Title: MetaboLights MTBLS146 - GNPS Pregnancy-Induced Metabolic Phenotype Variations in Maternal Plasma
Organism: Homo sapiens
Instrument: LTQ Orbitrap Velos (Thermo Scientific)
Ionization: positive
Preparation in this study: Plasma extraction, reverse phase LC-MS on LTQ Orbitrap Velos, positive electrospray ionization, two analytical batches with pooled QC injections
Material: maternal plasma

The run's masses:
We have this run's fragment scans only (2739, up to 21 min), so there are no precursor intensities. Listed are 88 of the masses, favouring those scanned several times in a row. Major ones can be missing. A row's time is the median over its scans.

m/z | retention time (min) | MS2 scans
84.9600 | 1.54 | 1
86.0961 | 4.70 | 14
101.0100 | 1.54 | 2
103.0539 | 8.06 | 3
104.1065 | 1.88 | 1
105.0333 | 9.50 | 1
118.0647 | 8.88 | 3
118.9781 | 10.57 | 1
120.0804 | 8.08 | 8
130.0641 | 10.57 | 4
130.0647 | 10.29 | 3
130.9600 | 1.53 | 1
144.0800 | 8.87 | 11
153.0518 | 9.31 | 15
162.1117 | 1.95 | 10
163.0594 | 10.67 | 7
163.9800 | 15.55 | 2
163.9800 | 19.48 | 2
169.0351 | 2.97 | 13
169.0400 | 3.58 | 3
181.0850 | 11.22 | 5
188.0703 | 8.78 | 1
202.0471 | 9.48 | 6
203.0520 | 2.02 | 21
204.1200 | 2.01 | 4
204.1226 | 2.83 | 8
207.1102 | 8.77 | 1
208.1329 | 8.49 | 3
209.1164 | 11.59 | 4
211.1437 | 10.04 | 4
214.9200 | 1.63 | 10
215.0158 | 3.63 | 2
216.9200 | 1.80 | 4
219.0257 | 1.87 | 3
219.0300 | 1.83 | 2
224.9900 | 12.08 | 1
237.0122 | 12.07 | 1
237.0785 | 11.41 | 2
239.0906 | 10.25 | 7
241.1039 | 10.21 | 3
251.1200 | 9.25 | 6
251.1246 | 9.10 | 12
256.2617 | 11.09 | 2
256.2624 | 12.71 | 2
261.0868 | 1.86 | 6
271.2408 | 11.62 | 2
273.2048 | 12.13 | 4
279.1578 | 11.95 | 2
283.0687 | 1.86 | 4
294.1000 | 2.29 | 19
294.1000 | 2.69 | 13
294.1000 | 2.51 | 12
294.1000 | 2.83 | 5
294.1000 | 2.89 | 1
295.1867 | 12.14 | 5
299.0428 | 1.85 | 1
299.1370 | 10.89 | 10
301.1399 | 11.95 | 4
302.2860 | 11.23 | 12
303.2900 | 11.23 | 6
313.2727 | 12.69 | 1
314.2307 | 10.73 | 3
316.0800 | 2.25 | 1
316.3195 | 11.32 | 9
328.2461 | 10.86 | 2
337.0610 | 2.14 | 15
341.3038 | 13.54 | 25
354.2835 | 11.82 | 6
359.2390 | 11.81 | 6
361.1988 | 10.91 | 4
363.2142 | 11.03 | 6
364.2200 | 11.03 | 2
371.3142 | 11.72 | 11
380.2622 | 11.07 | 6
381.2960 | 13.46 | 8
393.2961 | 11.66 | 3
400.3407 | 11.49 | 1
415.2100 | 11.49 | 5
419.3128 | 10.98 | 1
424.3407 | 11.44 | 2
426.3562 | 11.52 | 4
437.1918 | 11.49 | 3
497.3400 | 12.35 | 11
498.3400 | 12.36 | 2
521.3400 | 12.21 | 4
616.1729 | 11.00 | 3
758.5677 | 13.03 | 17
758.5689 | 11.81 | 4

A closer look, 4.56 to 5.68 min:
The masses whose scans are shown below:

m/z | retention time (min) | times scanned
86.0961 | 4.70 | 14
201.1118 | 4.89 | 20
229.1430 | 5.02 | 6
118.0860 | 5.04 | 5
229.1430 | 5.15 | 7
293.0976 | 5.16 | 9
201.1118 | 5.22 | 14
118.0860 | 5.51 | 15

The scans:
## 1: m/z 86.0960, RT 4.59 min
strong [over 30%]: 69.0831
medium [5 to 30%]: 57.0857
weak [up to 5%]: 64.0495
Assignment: Best ion formula, uncertain: C5H12N+. A better scan would help confirm this. Some main peaks are unassigned, so the spectrum may be mixed.

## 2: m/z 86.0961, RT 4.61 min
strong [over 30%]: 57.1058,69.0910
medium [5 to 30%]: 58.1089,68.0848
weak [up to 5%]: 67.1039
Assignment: Best ion formula, uncertain: C5H12N+. A better scan would help confirm this. Some main peaks are unassigned, so the spectrum may be mixed.

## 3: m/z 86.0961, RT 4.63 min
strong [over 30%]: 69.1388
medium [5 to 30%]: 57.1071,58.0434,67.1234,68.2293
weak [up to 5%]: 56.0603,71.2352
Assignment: Best ion formula, uncertain: C5H12N+. A better scan would help confirm this. Some main peaks are unassigned, so the spectrum may be mixed.

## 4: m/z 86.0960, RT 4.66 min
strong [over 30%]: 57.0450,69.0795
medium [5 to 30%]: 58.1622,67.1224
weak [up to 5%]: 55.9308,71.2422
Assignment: Best ion formula, uncertain: C5H12N+. A better scan would help confirm this. Some main peaks are unassigned, so the spectrum may be mixed.

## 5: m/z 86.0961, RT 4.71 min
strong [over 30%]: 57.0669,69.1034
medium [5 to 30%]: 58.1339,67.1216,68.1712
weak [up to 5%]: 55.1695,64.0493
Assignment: Best ion formula, uncertain: C5H12N+. A better scan would help confirm this. Some main peaks are unassigned, so the spectrum may be mixed.

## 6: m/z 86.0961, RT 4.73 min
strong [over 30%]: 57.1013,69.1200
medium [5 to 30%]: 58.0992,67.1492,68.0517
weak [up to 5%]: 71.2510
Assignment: Ion formula C5H12N+; adduct and structure open. A better scan would help confirm this. Some main peaks are unassigned, so the spectrum may be mixed.

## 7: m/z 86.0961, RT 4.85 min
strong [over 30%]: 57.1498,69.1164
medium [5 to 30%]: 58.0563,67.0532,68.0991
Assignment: Best ion formula, uncertain: C5H12N+. A better scan would help confirm this. Some main peaks are unassigned, so the spectrum may be mixed.

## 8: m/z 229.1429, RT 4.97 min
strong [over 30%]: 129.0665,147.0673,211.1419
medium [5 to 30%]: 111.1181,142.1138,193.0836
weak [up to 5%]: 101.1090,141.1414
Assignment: Best ion formula, uncertain: C12H21O4+. A better scan would help confirm this. Some main peaks are unassigned, so the spectrum may be mixed.

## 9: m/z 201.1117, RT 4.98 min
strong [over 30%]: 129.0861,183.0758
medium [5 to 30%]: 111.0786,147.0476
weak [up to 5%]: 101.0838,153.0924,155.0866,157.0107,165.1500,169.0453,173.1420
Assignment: Best ion formula, uncertain: C10H17O4+. A better scan would help confirm this. Some main peaks are unassigned, so the spectrum may be mixed.

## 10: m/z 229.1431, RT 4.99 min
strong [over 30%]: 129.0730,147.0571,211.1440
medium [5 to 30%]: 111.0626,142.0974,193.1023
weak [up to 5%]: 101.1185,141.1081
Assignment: Best ion formula, uncertain: C12H21O4+. A better scan would help confirm this. Some main peaks are unassigned, so the spectrum may be mixed.

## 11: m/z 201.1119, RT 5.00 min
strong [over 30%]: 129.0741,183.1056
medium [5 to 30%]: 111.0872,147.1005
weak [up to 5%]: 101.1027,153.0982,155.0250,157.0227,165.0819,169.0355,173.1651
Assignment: Best ion formula, uncertain: C10H17O4+. A better scan would help confirm this. Some main peaks are unassigned, so the spectrum may be mixed.

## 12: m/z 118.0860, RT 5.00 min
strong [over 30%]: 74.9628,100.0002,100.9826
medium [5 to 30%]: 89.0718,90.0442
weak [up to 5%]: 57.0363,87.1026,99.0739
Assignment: Best ion formula, uncertain: C5H12NO2+. A better scan would help confirm this. Some main peaks are unassigned, so the spectrum may be mixed.

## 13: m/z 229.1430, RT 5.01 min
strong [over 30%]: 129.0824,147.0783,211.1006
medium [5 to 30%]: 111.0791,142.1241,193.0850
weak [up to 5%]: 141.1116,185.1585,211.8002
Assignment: Best ion formula, uncertain: C12H21O4+. A better scan would help confirm this. Some main peaks are unassigned, so the spectrum may be mixed.

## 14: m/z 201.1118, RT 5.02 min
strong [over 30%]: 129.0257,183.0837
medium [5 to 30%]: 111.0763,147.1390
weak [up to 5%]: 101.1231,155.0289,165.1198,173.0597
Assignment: Best ion formula, uncertain: C10H17O4+. A better scan would help confirm this. Some main peaks are unassigned, so the spectrum may be mixed.

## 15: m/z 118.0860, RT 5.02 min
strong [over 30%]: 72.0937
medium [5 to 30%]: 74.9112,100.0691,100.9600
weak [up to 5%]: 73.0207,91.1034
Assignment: Ion formula C5H12NO2+; adduct and structure open.

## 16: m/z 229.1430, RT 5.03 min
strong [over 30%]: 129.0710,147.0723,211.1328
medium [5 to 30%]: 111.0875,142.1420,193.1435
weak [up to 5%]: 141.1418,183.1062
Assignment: Best ion formula, uncertain: C12H21O4+. A better scan would help confirm this.
Assigned peaks:
  m/z 129.0710 C10H9+
  m/z 211.1328 C12H19O3+

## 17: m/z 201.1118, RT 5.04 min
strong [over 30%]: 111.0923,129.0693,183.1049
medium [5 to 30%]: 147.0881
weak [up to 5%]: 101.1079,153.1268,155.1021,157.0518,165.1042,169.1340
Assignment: Best ion formula, uncertain: C10H17O4+. A better scan would help confirm this.

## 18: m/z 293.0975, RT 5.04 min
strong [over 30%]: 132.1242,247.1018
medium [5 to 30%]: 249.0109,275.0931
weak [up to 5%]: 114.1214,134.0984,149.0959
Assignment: Best ion formula, uncertain: C10H17N2O8+. Another ion of the same compound would help confirm this.

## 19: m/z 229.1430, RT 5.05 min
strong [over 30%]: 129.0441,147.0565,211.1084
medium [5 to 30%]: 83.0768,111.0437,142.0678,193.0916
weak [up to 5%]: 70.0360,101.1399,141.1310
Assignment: Ion formula C12H21O4+; adduct and structure open. A better scan would help confirm this. Some main peaks are unassigned, so the spectrum may be mixed.

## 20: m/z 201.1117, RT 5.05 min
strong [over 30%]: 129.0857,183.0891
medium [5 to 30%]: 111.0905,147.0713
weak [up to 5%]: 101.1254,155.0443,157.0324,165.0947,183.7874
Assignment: Best ion formula, uncertain: C10H17O4+. A better scan would help confirm this. Some main peaks are unassigned, so the spectrum may be mixed.

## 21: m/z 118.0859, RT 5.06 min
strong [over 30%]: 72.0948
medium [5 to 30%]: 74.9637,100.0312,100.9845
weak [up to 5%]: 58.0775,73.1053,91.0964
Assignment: Best ion formula, uncertain: C5H12NO2+.

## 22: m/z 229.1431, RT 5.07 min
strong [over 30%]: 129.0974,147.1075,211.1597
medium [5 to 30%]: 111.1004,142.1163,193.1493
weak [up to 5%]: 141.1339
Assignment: Best ion formula, uncertain: C12H21O4+. A better scan would help confirm this. Some main peaks are unassigned, so the spectrum may be mixed.

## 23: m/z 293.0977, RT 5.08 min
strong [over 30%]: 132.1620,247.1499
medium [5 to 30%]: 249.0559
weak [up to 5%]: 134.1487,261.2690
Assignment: Best ion formula, uncertain: C10H17N2O8+. Another ion of the same compound would help confirm this. Some main peaks are unassigned, so the spectrum may be mixed.

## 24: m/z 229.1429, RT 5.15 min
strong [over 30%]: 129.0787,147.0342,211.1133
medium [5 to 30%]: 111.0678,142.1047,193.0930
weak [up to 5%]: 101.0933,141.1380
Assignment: Ion formula C12H21O4+; adduct and structure open. A better scan would help confirm this. Some main peaks are unassigned, so the spectrum may be mixed.

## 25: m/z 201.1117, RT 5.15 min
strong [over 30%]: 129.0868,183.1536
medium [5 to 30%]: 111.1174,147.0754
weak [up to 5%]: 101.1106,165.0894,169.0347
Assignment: Best ion formula, uncertain: C10H17O4+. A better scan would help confirm this. Some main peaks are unassigned, so the spectrum may be mixed.

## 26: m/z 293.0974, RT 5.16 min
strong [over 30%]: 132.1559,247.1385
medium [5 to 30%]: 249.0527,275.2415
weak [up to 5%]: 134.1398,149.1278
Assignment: Best ion formula, uncertain: C10H17N2O8+. Another ion of the same compound would help confirm this. Some main peaks are unassigned, so the spectrum may be mixed.

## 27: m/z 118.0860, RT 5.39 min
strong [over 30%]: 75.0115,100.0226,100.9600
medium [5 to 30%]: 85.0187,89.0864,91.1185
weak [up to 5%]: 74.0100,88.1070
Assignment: Best ion formula, uncertain: C5H12NO2+. Some main peaks are unassigned, so the spectrum may be mixed.

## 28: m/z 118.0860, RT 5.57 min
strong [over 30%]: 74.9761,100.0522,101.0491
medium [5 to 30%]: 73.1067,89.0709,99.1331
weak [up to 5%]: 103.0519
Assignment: Best ion formula, uncertain: C5H12NO2+. Some main peaks are unassigned, so the spectrum may be mixed.

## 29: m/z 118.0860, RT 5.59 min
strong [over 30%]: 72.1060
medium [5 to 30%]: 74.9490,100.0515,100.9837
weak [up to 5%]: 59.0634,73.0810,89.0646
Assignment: Best ion formula, uncertain: C5H12NO2+. Some main peaks are unassigned, so the spectrum may be mixed.

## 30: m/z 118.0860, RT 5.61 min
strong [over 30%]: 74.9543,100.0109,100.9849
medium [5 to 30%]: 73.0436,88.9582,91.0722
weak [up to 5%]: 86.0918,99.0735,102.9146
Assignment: Best ion formula, uncertain: C5H12NO2+. Some main peaks are unassigned, so the spectrum may be mixed.

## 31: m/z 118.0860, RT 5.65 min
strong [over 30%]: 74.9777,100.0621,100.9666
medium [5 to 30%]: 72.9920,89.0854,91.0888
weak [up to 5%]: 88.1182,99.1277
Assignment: Best ion formula, uncertain: C5H12NO2+. Some main peaks are unassigned, so the spectrum may be mixed.

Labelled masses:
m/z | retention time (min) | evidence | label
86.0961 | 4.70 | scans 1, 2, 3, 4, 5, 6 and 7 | tentatively C5H12N+ (the spectrum may be mixed)
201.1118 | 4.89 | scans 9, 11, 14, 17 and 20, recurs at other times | tentatively C10H17O4+ (the spectrum may be mixed) (perhaps background, or a peak's tail)
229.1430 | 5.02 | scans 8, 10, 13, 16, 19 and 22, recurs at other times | tentatively C12H21O4+ (the spectrum may be mixed) (perhaps background, or a peak's tail)
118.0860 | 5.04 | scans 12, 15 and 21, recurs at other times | tentatively C5H12NO2+ (the spectrum may be mixed) (perhaps background, or a peak's tail)
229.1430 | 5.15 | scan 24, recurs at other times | probably C12H21O4+ (the spectrum may be mixed) (perhaps background, or a peak's tail)
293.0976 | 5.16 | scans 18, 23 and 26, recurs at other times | tentatively C10H17N2O8+ (perhaps background, or a peak's tail)
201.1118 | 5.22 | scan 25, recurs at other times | tentatively C10H17O4+ (the spectrum may be mixed) (perhaps background, or a peak's tail)
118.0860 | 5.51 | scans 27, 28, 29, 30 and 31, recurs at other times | tentatively C5H12NO2+ (the spectrum may be mixed) (perhaps background, or a peak's tail)